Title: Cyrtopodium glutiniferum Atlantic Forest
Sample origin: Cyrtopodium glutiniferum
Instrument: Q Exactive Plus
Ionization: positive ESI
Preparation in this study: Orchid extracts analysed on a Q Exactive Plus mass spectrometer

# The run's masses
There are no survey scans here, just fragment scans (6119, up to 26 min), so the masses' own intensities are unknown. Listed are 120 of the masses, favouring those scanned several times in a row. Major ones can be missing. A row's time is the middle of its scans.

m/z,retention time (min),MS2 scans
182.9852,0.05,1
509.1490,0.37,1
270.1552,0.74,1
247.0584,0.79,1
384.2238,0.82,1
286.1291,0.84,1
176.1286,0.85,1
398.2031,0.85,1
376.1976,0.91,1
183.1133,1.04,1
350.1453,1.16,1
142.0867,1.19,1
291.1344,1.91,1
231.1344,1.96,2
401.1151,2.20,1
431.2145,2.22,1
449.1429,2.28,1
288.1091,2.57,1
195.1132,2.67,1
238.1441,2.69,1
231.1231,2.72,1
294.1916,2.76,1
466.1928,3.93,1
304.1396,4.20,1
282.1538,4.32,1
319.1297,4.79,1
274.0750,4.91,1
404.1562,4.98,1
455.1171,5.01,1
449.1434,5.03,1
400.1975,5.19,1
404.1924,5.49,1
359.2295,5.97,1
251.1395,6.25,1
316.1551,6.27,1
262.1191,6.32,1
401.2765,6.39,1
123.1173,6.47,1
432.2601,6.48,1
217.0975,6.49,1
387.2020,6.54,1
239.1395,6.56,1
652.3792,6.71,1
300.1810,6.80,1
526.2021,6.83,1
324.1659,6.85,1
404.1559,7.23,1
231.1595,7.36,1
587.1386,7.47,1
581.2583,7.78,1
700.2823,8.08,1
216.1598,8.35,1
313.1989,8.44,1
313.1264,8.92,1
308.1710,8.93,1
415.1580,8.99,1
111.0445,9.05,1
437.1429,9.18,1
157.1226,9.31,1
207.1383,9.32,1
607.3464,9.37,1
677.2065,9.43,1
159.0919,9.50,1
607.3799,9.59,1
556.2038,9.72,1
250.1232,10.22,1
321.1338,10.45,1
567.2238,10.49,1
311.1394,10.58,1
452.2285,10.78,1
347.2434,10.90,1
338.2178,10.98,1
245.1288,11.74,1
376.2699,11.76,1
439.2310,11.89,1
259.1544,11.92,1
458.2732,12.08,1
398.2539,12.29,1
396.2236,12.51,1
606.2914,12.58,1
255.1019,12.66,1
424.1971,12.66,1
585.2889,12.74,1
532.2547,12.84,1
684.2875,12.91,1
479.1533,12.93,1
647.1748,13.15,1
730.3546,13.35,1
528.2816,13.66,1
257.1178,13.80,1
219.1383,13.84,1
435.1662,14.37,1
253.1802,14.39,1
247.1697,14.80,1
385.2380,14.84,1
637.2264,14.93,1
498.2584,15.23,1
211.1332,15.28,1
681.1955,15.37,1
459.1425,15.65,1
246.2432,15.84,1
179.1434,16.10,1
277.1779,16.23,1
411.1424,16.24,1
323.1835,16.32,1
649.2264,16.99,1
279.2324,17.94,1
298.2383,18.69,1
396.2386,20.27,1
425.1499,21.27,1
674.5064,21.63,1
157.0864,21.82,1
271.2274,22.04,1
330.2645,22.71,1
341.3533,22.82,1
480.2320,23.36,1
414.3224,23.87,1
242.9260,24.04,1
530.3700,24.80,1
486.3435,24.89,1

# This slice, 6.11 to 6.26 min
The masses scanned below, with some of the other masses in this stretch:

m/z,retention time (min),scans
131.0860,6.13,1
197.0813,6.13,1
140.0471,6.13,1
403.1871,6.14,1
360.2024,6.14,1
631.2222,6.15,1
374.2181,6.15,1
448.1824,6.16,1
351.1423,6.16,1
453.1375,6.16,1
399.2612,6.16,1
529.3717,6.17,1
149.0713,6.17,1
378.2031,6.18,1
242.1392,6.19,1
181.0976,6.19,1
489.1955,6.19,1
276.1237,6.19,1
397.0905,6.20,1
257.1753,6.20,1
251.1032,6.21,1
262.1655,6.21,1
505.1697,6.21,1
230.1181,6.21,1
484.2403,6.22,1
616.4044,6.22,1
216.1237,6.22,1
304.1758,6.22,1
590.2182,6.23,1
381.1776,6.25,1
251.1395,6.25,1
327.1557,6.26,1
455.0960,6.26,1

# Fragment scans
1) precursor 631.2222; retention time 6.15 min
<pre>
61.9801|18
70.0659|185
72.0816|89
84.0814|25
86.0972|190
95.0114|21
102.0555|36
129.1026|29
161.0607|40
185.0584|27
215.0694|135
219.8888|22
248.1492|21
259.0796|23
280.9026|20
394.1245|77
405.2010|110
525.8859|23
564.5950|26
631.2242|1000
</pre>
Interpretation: Low-mass fragments fit 129.1026 C6H13N2O+, 102.0555 C4H8NO2+, 86.0972 C5H12N+, 72.0816 C4H10N+, 70.0659 C4H8N+.

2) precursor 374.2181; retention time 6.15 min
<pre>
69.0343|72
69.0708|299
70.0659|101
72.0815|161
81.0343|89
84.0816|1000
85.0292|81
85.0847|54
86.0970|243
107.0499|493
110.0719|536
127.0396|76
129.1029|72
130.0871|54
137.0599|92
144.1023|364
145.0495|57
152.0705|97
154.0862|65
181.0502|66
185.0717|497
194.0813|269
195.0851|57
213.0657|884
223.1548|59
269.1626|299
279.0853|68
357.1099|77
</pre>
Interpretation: Low-mass fragments fit 144.1023 C7H14NO2+, 110.0719 C5H8N3+, 107.0499 C7H7O+, 86.0970 C5H12N+, 84.0816 C5H10N+.

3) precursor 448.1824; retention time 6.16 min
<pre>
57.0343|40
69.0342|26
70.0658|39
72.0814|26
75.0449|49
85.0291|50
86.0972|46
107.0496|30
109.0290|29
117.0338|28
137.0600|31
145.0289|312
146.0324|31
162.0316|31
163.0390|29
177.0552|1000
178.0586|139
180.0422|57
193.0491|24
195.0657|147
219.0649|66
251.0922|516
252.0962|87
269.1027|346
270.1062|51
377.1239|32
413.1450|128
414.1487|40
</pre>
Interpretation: Assigned ions: 269.1027 C13H17O6+, 251.0922 C13H15O5+, 177.0552 C10H9O3+, 145.0289 C9H5O2+. C19H30NO11+; most likely C19H26O11 as [M+NH4]+. No structure assigned. Estimated probability 0.95.

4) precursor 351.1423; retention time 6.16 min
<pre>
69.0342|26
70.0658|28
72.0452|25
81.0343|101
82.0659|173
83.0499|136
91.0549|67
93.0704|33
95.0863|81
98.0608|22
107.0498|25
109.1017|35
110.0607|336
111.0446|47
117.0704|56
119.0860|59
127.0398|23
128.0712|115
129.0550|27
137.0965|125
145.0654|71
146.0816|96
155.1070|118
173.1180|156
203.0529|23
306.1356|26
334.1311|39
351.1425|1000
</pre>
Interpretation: Fragments: 173.1180 C9H17O3+, 155.1070 C9H15O2+, 137.0965 C9H13O+, 95.0863 C7H11+, 83.0499 C5H7O+, 81.0343 C5H5O+. C16H24NaO7+; most likely C16H24O7 as [M+Na]+. No structure assigned. Estimated probability 0.74.
Ranked candidates for C16H24O7 [M+Na]+:
  Rhododendrin, CC(CCc1ccc(O)cc1)OC1OC(CO)C(O)C(O)C1O (0.10)
  not listed (0.90)

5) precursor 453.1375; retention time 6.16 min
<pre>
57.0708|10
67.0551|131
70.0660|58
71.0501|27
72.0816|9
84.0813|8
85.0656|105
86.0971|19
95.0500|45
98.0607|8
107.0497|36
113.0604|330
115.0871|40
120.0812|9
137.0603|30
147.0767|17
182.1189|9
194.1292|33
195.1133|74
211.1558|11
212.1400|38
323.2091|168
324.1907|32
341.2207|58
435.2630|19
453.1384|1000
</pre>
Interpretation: Comes out with scan 3, and together they fit one molecule, C19H26O11, as [M+NH4]+ there and [M+Na]+ here. From this scan alone: Low-mass fragments fit 113.0604 C6H9O2+, 95.0500 C6H7O+, 85.0656 C5H9O+, 70.0660 C4H8N+, 67.0551 C5H7+.

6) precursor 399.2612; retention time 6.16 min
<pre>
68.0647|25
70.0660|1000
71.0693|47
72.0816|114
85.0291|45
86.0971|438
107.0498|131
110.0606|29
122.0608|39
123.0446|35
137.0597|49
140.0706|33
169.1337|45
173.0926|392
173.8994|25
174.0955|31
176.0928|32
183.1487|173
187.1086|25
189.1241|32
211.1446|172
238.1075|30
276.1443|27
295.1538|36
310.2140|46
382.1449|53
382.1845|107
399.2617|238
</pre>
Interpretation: Assigned product ions: 173.0926 C7H13N2O3+, 86.0971 C5H12N+, 70.0660 C4H8N+. C19H35N4O5+; most likely C19H34N4O5 as [M+H]+. No structure assigned. Estimated probability 0.82.

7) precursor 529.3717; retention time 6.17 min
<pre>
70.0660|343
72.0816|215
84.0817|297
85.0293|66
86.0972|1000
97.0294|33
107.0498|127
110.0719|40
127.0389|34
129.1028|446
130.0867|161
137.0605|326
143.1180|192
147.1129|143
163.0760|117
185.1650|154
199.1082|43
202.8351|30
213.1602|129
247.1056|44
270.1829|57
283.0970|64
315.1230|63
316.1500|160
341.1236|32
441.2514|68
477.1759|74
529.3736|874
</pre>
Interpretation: Assigned product ions: 137.0605 C8H9O2+, 129.1028 C6H13N2O+, 86.0972 C5H12N+, 70.0660 C4H8N+. C25H49N6O6+; most likely C25H48N6O6 as [M+H]+. No structure assigned. Estimated probability 0.81.

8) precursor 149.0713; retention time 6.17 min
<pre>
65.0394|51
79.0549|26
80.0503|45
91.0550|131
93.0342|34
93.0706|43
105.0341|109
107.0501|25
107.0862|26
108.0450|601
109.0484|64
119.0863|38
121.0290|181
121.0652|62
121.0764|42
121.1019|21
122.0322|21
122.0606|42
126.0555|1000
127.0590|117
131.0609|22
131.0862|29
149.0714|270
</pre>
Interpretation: Assigned product ions: 108.0450 C6H6NO+, 91.0550 C7H7+. Tentative composition C8H9N2O+.

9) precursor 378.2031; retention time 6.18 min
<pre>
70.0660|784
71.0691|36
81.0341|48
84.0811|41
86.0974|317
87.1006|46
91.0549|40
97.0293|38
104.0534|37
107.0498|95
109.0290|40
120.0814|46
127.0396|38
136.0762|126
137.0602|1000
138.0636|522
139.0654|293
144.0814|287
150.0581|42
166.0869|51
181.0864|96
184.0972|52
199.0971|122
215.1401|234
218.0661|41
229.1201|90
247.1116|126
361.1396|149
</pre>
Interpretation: Assigned ions: 137.0602 C8H9O2+, 70.0660 C4H8N+. C19H28N3O5+; most likely C19H27N3O5 as [M+H]+. No structure assigned. Estimated probability 0.74.

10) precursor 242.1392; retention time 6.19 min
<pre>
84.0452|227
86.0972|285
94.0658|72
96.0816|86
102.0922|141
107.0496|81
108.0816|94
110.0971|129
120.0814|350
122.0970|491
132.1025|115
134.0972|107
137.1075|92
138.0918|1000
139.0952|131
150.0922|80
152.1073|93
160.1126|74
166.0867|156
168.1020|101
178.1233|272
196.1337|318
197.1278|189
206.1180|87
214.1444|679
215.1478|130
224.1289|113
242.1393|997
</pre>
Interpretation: Assigned product ions: 214.1444 C11H20NO3+, 138.0918 C8H12NO+, 122.0970 C8H12N+, 120.0814 C8H10N+. C12H20NO4+; most likely C12H19NO4 as [M+H]+. No structure assigned. Estimated probability 0.95.

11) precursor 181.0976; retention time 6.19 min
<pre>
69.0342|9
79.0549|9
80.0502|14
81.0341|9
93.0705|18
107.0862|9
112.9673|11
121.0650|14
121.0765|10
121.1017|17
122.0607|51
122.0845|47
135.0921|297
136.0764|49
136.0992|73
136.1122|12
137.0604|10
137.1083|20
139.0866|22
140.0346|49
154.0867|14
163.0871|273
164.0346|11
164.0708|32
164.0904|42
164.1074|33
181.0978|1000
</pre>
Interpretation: Fragment formulas: 164.0708 C9H10NO2+, 163.0871 C9H11N2O+, 139.0866 C7H11N2O+, 136.0764 C8H10NO+, 135.0921 C8H11N2+, 122.0607 C7H8NO+. Ion formula C9H13N2O2+; adduct and structure open. Estimated probability 1.00.

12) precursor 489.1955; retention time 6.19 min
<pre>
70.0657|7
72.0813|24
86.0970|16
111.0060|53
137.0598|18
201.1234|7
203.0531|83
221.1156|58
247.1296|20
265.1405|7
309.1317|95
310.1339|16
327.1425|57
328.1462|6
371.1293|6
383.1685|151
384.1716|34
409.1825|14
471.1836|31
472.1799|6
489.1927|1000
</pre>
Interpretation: Precursor loses C6H10O5 to 327.1425. Low-mass fragments fit 86.0970 C5H12N+, 72.0813 C4H10N+.

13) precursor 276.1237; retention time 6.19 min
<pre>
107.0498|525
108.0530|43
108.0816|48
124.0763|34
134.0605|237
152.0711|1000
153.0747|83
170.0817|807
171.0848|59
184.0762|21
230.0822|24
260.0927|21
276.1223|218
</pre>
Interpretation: Assigned product ions: 170.0817 C8H12NO3+, 152.0711 C8H10NO2+. C15H18NO4+; most likely C15H17NO4 as [M+H]+. No structure assigned. Estimated probability 0.94.

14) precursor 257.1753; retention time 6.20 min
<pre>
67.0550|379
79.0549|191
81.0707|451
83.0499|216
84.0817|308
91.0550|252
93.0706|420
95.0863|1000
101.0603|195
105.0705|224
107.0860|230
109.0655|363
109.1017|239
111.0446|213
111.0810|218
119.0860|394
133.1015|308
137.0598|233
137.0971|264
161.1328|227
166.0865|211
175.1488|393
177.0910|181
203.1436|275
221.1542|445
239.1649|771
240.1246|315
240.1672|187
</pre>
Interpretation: Precursor loses H2O to 239.1649, 2 H2O to 221.1542, 3 H2O to 203.1436. Low-mass fragments fit 109.0655 C7H9O+, 95.0863 C7H11+, 93.0706 C7H9+, 81.0707 C6H9+, 67.0550 C5H7+.

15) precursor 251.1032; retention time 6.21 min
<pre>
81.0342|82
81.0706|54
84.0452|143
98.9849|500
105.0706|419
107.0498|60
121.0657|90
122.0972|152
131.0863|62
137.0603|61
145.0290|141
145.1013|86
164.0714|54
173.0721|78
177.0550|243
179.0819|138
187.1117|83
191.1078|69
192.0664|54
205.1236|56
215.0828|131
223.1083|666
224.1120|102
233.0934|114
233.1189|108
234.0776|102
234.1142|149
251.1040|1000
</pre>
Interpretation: Assigned product ions: 223.1083 C11H15N2O3+, 177.0550 C10H9O3+, 145.0290 C9H5O2+, 122.0972 C8H12N+, 105.0706 C8H9+, 84.0452 C4H6NO+. Ion formula C12H15N2O4+; adduct and structure open. Estimated probability 0.98.

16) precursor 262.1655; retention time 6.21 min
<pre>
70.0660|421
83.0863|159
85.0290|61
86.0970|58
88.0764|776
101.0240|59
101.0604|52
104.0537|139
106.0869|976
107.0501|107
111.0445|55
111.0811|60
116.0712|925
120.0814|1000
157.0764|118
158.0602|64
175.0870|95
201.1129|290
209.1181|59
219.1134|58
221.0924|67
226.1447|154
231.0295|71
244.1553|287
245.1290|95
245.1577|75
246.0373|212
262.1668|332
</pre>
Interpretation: Precursor loses H2O to 244.1553, 2 H2O to 226.1447. Peaks explained: 201.1129 C10H17O4+, 120.0814 C8H10N+, 116.0712 C5H10NO2+, 106.0869 C4H12NO2+, 88.0764 C4H10NO+, 70.0660 C4H8N+. C12H24NO5+; most likely C12H23NO5 as [M+H]+. No structure assigned. Estimated probability 0.84.

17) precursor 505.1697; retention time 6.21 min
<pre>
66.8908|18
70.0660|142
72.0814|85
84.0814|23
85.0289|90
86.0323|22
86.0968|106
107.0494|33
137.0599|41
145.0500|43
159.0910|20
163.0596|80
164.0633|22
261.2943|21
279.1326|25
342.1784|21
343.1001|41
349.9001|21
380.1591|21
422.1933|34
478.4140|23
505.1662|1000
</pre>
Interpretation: Low-mass fragments fit 107.0494 C7H7O+, 86.0968 C5H12N+, 85.0289 C4H5O2+, 84.0814 C5H10N+, 72.0814 C4H10N+.

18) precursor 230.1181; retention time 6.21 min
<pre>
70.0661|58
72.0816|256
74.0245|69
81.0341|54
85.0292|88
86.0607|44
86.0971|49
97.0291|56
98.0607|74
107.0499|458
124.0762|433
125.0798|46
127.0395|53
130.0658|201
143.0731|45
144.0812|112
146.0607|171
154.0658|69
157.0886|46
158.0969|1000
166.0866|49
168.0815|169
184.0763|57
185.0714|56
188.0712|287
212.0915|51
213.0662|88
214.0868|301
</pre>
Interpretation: Precursor loses C3H6 to 188.0712. Peaks explained: 214.0868 C13H12NO2+, 158.0969 C11H12N+, 124.0762 C7H10NO+, 107.0499 C7H7O+. C14H16NO2+; most likely C14H15NO2 as [M+H]+. No structure assigned. Estimated probability 0.84.

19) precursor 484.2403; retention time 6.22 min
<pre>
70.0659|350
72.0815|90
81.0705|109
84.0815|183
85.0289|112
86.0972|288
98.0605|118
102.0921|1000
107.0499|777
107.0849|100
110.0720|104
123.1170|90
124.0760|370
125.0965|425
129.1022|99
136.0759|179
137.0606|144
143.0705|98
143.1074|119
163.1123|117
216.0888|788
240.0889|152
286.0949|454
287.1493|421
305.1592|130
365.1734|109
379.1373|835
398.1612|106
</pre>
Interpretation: Ion formula C20H38NO12+; adduct and structure open. This ion alone may not settle the call. Estimated probability 0.95.

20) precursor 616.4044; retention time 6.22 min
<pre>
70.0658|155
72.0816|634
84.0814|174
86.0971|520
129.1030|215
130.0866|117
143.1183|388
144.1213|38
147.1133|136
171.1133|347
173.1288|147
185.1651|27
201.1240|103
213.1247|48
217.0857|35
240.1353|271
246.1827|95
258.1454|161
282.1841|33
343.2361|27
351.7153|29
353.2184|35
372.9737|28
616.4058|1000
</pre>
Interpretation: Assigned product ions: 240.1353 C11H18N3O3+, 171.1133 C8H15N2O2+, 143.1183 C7H15N2O+, 129.1030 C6H13N2O+, 86.0971 C5H12N+, 72.0816 C4H10N+. C28H54N7O8+; most likely C28H53N7O8 as [M+H]+. No structure assigned. Estimated probability 0.99.

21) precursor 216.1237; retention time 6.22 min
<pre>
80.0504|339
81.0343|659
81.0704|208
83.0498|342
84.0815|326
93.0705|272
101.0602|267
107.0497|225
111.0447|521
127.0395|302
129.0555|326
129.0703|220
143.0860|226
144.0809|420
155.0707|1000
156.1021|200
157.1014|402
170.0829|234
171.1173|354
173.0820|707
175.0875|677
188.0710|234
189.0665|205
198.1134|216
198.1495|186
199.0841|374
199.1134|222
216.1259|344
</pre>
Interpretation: Assigned product ions: 173.0820 C8H13O4+, 155.0707 C8H11O3+, 144.0809 C10H10N+, 111.0447 C6H7O2+, 83.0498 C5H7O+, 81.0343 C5H5O+. Ion formula C10H18NO4+; adduct and structure open. Estimated probability 0.99.

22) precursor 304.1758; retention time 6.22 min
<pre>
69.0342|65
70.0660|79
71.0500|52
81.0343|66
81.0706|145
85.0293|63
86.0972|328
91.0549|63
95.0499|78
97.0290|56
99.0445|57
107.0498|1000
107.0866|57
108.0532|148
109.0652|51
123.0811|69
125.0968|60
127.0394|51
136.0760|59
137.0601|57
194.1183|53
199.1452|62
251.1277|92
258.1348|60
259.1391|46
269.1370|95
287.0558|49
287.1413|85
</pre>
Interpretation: Assigned ions: 123.0811 C8H11O+, 107.0498 C7H7O+, 95.0499 C6H7O+, 86.0972 C5H12N+, 81.0706 C6H9+, 70.0660 C4H8N+. Tentative composition C14H26NO6+. Estimated probability 0.82.

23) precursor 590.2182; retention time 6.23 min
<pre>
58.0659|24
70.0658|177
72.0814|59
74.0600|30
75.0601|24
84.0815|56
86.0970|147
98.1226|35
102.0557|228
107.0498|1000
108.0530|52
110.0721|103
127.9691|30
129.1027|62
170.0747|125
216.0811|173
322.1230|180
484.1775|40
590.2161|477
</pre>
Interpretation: Low-mass fragments fit 110.0721 C5H8N3+, 107.0498 C7H7O+, 102.0557 C4H8NO2+, 86.0970 C5H12N+, 70.0658 C4H8N+. Ranked ion formulas (unconfirmed): C28H36N3O9S+, score 0.17.

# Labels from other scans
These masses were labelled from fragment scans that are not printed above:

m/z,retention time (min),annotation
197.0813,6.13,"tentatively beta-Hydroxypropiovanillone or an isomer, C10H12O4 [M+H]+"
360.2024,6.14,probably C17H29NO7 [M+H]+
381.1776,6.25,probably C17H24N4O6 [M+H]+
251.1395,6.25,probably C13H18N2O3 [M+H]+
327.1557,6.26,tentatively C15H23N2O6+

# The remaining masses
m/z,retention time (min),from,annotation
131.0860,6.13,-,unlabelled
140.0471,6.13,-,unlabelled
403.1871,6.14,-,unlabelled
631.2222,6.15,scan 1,unlabelled
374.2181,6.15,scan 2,unlabelled
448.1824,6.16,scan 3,probably C19H26O11 [M+NH4]+
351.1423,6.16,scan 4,probably C16H24O7 [M+Na]+
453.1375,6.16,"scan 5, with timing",probably [M+Na]+ of the molecule that gives 448.1824 (C19H26O11)
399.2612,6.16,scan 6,probably C19H34N4O5 [M+H]+
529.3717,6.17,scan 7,probably C25H48N6O6 [M+H]+
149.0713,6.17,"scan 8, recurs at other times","tentatively C8H9N2O+ (perhaps background, or a peak's tail)"
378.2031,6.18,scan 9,probably C19H27N3O5 [M+H]+
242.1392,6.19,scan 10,probably C12H19NO4 [M+H]+
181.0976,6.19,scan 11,C9H13N2O2+
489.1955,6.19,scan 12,unlabelled
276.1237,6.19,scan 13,probably C15H17NO4 [M+H]+
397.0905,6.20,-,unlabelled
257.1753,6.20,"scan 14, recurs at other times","unlabelled (perhaps background, or a peak's tail)"
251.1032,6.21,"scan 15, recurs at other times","C12H15N2O4+ (perhaps background, or a peak's tail)"
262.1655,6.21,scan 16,probably C12H23NO5 [M+H]+
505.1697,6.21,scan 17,unlabelled
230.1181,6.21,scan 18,probably C14H15NO2 [M+H]+
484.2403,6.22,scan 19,probably C20H38NO12+
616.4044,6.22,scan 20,probably C28H53N7O8 [M+H]+
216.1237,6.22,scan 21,C10H18NO4+
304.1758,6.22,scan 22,tentatively C14H26NO6+
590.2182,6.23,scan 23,unlabelled
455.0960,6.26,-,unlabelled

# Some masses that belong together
- At 6.16 min, 2 masses probably come from one molecule, C19H26O11: 448.1824 [M+NH4]+ and 453.1375 [M+Na]+.